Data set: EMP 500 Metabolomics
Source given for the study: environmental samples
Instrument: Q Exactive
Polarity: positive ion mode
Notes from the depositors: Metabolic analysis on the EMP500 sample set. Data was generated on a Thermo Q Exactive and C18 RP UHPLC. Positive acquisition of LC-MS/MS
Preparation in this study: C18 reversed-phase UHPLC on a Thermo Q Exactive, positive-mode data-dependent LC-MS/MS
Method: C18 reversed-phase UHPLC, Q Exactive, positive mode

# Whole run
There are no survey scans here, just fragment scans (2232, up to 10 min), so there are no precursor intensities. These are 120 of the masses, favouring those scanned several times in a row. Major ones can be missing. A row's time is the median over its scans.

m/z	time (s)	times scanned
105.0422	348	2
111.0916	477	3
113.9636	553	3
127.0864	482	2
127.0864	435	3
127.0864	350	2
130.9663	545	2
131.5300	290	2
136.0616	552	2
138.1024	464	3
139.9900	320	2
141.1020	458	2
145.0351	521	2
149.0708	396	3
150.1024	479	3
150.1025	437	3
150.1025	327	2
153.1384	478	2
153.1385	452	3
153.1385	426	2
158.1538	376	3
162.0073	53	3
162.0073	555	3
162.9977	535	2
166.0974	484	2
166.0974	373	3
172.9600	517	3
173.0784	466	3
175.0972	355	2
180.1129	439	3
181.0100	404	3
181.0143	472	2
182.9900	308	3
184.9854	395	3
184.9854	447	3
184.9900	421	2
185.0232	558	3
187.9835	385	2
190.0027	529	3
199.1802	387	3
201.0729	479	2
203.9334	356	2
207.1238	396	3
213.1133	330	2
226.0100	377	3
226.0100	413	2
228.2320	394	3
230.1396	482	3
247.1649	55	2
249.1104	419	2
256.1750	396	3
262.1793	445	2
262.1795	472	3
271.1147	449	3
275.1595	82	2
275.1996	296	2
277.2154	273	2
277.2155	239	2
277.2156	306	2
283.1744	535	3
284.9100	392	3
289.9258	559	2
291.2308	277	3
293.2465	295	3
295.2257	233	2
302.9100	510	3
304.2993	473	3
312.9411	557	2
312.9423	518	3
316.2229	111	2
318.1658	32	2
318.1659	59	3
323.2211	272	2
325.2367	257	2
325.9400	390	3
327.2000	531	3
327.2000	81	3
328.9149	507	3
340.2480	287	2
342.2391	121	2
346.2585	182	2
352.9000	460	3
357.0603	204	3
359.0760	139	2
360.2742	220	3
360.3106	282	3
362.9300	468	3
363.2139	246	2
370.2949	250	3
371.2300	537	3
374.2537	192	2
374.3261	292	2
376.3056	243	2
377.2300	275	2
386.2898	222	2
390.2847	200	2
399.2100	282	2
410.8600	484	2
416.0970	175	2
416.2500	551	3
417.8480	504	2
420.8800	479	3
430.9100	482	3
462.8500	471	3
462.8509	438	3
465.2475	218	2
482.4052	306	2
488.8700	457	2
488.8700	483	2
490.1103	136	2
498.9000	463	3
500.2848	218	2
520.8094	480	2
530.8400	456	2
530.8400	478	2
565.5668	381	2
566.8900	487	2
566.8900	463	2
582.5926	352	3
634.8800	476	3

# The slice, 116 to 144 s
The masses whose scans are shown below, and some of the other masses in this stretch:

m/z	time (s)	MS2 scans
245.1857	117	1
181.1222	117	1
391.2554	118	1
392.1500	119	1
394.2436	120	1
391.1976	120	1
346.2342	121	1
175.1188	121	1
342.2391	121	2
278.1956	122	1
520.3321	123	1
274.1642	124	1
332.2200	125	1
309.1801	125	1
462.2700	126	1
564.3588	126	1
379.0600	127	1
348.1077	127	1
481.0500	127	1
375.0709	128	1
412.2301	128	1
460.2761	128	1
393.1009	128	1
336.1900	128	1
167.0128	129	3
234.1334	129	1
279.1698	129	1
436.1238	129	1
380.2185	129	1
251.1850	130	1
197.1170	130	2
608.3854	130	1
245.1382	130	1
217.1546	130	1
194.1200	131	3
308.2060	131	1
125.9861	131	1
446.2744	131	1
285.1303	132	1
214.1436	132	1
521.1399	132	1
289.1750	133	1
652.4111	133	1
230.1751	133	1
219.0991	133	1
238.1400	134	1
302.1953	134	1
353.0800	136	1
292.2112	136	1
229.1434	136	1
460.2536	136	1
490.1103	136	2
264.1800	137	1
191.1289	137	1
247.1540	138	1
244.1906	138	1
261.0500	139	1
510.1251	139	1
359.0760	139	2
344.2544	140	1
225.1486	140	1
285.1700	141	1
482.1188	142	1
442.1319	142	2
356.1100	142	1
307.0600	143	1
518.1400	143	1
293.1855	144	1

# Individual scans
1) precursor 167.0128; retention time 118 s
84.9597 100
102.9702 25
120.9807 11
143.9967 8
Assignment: Reads as inorganic or metal-containing ion.

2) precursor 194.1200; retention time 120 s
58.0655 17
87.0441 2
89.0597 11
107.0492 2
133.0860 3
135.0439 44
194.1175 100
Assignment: Fragments: 135.0439 C8H7O2+, 58.0655 C3H8N+. C11H16NO2+; most likely C11H15NO2 as [M+H]+. No structure assigned.
Chance of each structure for C11H15NO2 [M+H]+:
- Butyl 4-aminobenzoate, CCCCOC(=O)c1ccc(N)cc1: 0.20
- pentyl pyridine-4-carboxylate, CCCCCOC(=O)c1ccncc1: 0.04
- none of these: 0.76

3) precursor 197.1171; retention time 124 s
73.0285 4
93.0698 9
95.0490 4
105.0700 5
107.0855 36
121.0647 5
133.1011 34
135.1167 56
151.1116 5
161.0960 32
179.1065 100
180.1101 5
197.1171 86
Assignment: Losses: H2O (water) to 179.1065. Loliolide, C11H16O3, [M+H]+, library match (level 2). SMILES C1C(O)CC(C)(C)C2=CC(=O)OC12C

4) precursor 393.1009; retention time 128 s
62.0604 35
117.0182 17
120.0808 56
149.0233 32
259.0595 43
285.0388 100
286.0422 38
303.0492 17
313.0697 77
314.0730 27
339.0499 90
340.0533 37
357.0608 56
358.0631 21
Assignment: Low-mass fragments fit 120.0808 C8H10N+, 62.0604 C2H8NO+. Often a marker: 120.0808 (phenylalanine immonium); isomers are possible.

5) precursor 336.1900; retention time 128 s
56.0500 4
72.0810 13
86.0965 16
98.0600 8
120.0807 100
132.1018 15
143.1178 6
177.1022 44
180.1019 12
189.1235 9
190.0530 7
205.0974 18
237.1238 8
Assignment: Assigned product ions: 205.0974 C11H13N2O2+, 177.1022 C10H13N2O+, 120.0807 C8H10N+. C17H26N3O4+; most likely C17H25N3O4 as [M+H]+. No structure assigned.
Chance of each structure for C17H25N3O4 [M+H]+:
- Gly-Phe-Leu, CC(C)CC(NC(=O)C(Cc1ccccc1)NC(=O)CN)C(=O)O: 0.20
- Gly-Phe-Ile, CCC(C)C(NC(=O)C(Cc1ccccc1)NC(=O)CN)C(=O)O: 0.06
- Phe-Gly-Leu, CC(C)CC(NC(=O)CNC(=O)C(N)Cc1ccccc1)C(=O)O: 0.03
- none of these: 0.71

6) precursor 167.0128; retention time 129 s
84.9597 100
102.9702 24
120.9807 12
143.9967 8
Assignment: Reads as inorganic or metal-containing ion.

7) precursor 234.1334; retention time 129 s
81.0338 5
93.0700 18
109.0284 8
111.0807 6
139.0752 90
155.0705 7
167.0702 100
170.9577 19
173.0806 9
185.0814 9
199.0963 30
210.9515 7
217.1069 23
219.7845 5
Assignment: Assigned ions: 217.1069 C10H17O5+, 199.0963 C10H15O4+, 167.0702 C9H11O3+, 139.0752 C8H11O2+. C10H20NO5+; most likely C10H16O5 as [M+NH4]+. No structure assigned.

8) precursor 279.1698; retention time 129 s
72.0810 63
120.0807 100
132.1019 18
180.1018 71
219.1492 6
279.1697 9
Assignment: Peaks explained: 180.1018 C10H14NO2+, 132.1019 C6H14NO2+, 120.0807 C8H10N+, 72.0810 C4H10N+. Tentatively COC(=O)C(Cc1ccccc1)NC(=O)C(N)C(C)C or a related isomer (C15H22N2O3, [M+H]+). Class: Carboxylic acids and derivatives.

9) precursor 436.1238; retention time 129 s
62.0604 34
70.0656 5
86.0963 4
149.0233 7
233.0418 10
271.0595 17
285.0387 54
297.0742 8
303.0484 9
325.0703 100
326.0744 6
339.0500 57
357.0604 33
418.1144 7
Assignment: Fragments: 357.0604 C18H13O8+, 339.0500 C18H11O7+, 325.0703 C18H13O6+, 285.0387 C15H9O6+, 271.0595 C15H11O5+, 62.0604 C2H8NO+. Ion formula probably C20H22NO10+.

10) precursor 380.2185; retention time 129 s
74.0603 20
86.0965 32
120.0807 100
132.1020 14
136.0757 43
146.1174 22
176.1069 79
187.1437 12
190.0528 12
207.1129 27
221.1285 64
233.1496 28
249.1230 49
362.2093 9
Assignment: Tentatively Phe-Leu-Thr, CC(C)CC(NC(=O)C(N)Cc1ccccc1)C(=O)NC(C(=O)O)C(C)O or a related isomer (C19H29N3O5, [M+H]+).

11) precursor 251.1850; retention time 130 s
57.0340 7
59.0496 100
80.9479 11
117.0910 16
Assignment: Peaks explained: 117.0910 C6H13O2+, 59.0496 C3H7O+, 57.0340 C3H5O+. [M+H]+ of C12H26O5; best candidate, uncertain: Tetrapropylene glycol, CC(O)COC(C)COC(C)COC(C)CO. Class: Organooxygen compounds.
Chance of each structure for C12H26O5 [M+H]+:
- Tetrapropylene glycol, CC(O)COC(C)COC(C)COC(C)CO: 0.52
- CC(O)COCC(C)OC(C)COCC(C)O: 0.07
- 1-[2-[2-(2-hydroxypropoxy)propoxy]propoxy]propan-2-ol, CC(O)COCC(C)OCC(C)OCC(C)O: 0.06
- 3-[3-[3-(3-hydroxypropoxy)propoxy]propoxy]propan-1-ol, OCCCOCCCOCCCOCCCO: 0.04
- none of these: 0.31

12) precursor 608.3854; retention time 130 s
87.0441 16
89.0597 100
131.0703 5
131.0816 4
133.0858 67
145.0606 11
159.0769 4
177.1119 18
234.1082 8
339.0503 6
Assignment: Assigned product ions: 133.0858 C6H13O3+, 89.0597 C4H9O2+. [M+NH4]+ of C26H54O14. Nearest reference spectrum HO-PEG13-OH, OCCOCCOCCOCCOCCOCCOCCOCCOCCOCCOCCOCCOCCO; the fit is partial, so an isomer is as likely.

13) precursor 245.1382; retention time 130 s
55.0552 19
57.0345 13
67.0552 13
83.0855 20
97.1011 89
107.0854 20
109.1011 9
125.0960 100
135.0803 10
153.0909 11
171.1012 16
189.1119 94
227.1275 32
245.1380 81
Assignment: Fragment formulas: 189.1119 C9H17O4+, 125.0960 C8H13O+. Composition C12H21O5+; not identified further.

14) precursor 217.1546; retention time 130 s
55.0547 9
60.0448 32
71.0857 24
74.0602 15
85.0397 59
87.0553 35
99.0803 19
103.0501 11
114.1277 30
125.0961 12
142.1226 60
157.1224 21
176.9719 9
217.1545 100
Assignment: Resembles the [M+NH4]+ spectrum of prima-1 (O=C1C2CCN(CC2)C1(CO)CO, m/z 203.1390); the precursor differs by +CH2. That gives C10H17NO3 ([M+NH4]+). Probably one more CH2 (methylated form or homolog); the site is not known. The link is tentative.

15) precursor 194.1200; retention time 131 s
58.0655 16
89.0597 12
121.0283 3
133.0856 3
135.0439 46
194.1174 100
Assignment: Assigned product ions: 135.0439 C8H7O2+, 121.0283 C7H5O2+, 58.0655 C3H8N+. C11H16NO2+; most likely C11H15NO2 as [M+H]+. No structure assigned.
Chance of each structure for C11H15NO2 [M+H]+:
- Butyl 4-aminobenzoate, CCCCOC(=O)c1ccc(N)cc1: 0.20
- pentyl pyridine-4-carboxylate, CCCCCOC(=O)c1ccncc1: 0.04
- none of these: 0.76

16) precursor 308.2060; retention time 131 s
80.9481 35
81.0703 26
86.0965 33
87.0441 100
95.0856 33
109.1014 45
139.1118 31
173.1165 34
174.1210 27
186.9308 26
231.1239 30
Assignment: Ion formula probably C14H30NO6+. Another ion of the same compound would help confirm this.

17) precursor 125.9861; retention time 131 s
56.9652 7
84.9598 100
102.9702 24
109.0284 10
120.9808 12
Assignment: Likely calcium adduct ion: CaC3H4NO2+.

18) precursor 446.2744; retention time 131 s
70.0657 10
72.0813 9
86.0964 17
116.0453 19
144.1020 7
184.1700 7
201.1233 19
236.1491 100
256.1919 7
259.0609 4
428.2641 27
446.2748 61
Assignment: Losses from the precursor: H2O to 428.2641. Low-mass fragments fit 86.0964 C5H12N+, 72.0813 C4H10N+, 70.0657 C4H8N+. Often a marker: 86.0964 (leucine or isoleucine immonium); isomers are possible.

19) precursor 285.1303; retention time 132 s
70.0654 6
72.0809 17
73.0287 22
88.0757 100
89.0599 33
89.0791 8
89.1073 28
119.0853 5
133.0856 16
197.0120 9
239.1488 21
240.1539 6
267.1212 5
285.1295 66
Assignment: Ranked ion formulas (unconfirmed): C10H17N6O4+ 0.58. The first would be C10H16N6O4 as [M+H]+. If C10H17N6O4+: assigned product ions: 133.0856 C6H13O3+, 89.1073 C4H13N2+, 89.0599 C4H9O2+, 88.0757 C4H10NO+, 73.0287 C3H5O2+, 72.0809 C4H10N+.

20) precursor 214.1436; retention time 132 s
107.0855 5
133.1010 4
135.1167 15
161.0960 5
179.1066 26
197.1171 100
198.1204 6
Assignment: Elutes with scan 3, and the two masses fit one molecule, C11H16O3, as [M+H]+ there and [M+NH4]+ here. Losses from the precursor: NH3 to 197.1171, H2O + NH3 to 179.1066. Fragment formulas: 197.1171 C11H17O3+, 179.1066 C11H15O2+. [M+NH4]+ of C11H16O3, probably Loliolide, CC1(C)CC(O)CC2(C)OC(=O)C=C12.
Chance of each structure for C11H16O3 [M+NH4]+:
- Loliolide, CC1(C)CC(O)CC2(C)OC(=O)C=C12: 0.77
- 8-hydroxy-5,5-dimethyl-4-oxatricyclo[5.2.1.02,6]decan-3-one, CC1(C)OC(=O)C2C3CC(O)C(C3)C21: 0.07
- none of these: 0.16

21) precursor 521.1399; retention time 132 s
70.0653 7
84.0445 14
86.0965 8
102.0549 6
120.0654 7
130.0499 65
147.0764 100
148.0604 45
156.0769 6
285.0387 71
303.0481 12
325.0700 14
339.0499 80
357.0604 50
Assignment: Fragments: 339.0499 C18H11O7+, 147.0764 C5H11N2O3+. Ion formula probably C23H25N2O12+.

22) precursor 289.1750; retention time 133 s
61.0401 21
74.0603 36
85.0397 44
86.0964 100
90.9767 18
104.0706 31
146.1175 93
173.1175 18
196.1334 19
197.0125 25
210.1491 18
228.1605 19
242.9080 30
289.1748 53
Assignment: Losses from the precursor: C8H13NO5 to 86.0964. Assigned ions: 146.1175 C7H16NO2+, 86.0964 C5H12N+. Ion formula probably C13H25N2O5+.
Chance of each structure for C13H24N2O5 [M+H]+:
- CCC(CC(=O)NO)C(=O)NC(CC(C)C)C(=O)OC: 0.14
- CCC(C)C(NC(=O)C(NC(C)=O)C(C)O)C(=O)OC (in silico): 0.03
- none of these: 0.83

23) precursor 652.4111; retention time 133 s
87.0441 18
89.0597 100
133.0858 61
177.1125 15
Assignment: Assigned ions: 177.1125 C8H17O4+, 133.0858 C6H13O3+, 89.0597 C4H9O2+, 87.0441 C4H7O2+. Formula C28H58O15, ion [M+NH4]+. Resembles HO-PEG14-OH (C(COCCOCCOCCOCCOCCOCCOCCOCCOCCO)OCCOCCOCCOCCO) but not peak for peak; possibly an isomer.

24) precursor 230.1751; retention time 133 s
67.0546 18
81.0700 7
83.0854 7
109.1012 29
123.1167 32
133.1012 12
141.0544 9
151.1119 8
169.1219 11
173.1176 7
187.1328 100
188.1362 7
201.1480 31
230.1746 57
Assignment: Fragment formulas: 201.1480 C11H21O3+, 187.1328 C10H19O3+, 123.1167 C9H15+. Composition C12H24NO3+; not identified further.

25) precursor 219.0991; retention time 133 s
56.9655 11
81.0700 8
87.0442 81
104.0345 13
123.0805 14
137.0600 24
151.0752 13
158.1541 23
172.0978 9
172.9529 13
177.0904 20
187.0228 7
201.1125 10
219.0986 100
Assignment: Comes out with scan 3, and together they fit one molecule, C11H16O3, as [M+H]+ there and [M+Na]+ here. Going by this scan only: Low-mass fragments fit 104.0345 C3H6NO3+, 87.0442 C4H7O2+, 81.0700 C6H9+.

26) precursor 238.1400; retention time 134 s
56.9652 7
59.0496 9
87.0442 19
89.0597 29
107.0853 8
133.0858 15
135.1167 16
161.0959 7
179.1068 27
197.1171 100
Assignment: Low-mass fragments fit 89.0597 C4H9O2+, 87.0442 C4H7O2+, 59.0496 C3H7O+. Often a marker: 89.0597 (polyethylene glycol unit); isomers are possible.

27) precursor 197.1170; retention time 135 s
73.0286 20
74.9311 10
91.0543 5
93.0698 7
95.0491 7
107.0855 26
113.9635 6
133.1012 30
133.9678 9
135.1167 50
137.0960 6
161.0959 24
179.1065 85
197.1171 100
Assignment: Losses: H2O (water) to 179.1065, H4O2 (two waters) to 161.0959. Loliolide, C11H16O3, [M+H]+, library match (level 2). SMILES OC1CC(C)(C)C2=CC(=O)OC2(C)C1. Belongs to Organoheterocyclic compounds / Benzofurans.

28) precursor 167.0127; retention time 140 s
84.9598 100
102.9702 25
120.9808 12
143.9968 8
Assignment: Reads as inorganic or metal-containing ion.

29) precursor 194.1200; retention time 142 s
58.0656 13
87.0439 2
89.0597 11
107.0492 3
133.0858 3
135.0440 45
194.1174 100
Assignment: Assigned product ions: 135.0440 C8H7O2+, 107.0492 C7H7O+, 87.0439 C4H7O2+, 58.0656 C3H8N+. C11H16NO2+; most likely C11H15NO2 as [M+H]+. No structure assigned.
Chance of each structure for C11H15NO2 [M+H]+:
- Butyl 4-aminobenzoate, CCCCOC(=O)c1ccc(N)cc1: 0.20
- pentyl pyridine-4-carboxylate, CCCCCOC(=O)c1ccncc1: 0.04
- none of these: 0.76

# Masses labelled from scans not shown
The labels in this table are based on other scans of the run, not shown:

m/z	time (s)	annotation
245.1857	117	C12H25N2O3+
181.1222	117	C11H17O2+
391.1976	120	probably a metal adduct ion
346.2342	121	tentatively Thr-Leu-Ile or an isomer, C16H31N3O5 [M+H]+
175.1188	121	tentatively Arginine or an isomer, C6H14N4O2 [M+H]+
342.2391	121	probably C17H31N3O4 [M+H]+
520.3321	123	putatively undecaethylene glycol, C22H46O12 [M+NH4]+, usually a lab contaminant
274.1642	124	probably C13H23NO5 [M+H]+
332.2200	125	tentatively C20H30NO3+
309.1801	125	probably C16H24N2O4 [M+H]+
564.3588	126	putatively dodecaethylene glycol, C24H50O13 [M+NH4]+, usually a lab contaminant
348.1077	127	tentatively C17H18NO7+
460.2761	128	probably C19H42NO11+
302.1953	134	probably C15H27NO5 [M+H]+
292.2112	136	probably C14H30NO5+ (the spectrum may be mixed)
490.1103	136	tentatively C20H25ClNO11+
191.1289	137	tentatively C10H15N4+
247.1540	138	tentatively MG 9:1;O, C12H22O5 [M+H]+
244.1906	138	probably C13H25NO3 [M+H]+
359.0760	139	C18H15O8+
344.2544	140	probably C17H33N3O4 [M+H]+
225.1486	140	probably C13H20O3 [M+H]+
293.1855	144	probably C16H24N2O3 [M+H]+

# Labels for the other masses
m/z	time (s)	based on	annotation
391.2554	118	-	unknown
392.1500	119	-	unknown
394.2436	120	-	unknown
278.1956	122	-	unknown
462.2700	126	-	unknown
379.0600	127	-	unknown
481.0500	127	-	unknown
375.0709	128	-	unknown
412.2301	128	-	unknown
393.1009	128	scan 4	unknown
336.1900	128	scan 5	probably C17H25N3O4 [M+H]+
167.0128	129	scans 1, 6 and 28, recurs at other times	probably an inorganic or metal-containing ion (perhaps background, or a peak's tail)
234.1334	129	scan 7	probably C10H16O5 [M+NH4]+
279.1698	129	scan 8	tentatively COC(=O)C(Cc1ccccc1)NC(=O)C(N)C(C)C or an isomer, C15H22N2O3 [M+H]+
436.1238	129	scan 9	tentatively C20H22NO10+
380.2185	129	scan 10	tentatively Phe-Leu-Thr or an isomer, C19H29N3O5 [M+H]+
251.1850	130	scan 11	tentatively Tetrapropylene glycol, C12H26O5 [M+H]+, usually a lab contaminant
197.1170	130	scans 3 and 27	putatively Loliolide, C11H16O3 [M+H]+
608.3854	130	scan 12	tentatively HO-PEG13-OH or an isomer, C26H54O14 [M+NH4]+, usually a lab contaminant
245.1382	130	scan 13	C12H21O5+
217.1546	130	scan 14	probably C10H17NO3 [M+NH4]+
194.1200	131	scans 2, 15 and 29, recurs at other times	probably C11H15NO2 [M+H]+ (perhaps background, or a peak's tail)
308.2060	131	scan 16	tentatively C14H30NO6+
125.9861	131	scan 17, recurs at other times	probably a calcium adduct ion (perhaps background, or a peak's tail)
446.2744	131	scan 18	unknown
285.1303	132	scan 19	unknown
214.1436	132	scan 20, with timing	probably [M+NH4]+ of the molecule that gives 197.1170 (putatively Loliolide)
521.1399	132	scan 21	tentatively C23H25N2O12+
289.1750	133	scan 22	tentatively C13H25N2O5+
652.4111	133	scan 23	tentatively HO-PEG14-OH or an isomer, C28H58O15 [M+NH4]+, usually a lab contaminant
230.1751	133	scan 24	C12H24NO3+
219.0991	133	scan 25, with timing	probably [M+Na]+ of the molecule that gives 197.1170 (putatively Loliolide)
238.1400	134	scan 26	unknown
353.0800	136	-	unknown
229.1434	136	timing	probably [M+H-H2O]+ of the molecule that gives 247.1540 (tentatively MG 9:1;O)
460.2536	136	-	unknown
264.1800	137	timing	probably [M+NH4]+ of the molecule that gives 247.1540 (tentatively MG 9:1;O)
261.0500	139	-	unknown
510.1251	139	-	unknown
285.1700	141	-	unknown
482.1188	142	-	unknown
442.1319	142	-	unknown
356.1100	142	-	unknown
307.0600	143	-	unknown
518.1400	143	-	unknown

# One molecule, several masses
- At 130 s, 3 masses probably come from one molecule, putatively Loliolide (C11H16O3): 197.1170 [M+H]+, 219.0991 [M+Na]+ and 214.1436 [M+NH4]+.
- At 138 s, 3 masses probably come from one molecule, tentatively MG 9:1;O (C12H22O5): 247.1540 [M+H]+, 264.1800 [M+NH4]+ and 229.1434 [M+H-H2O]+.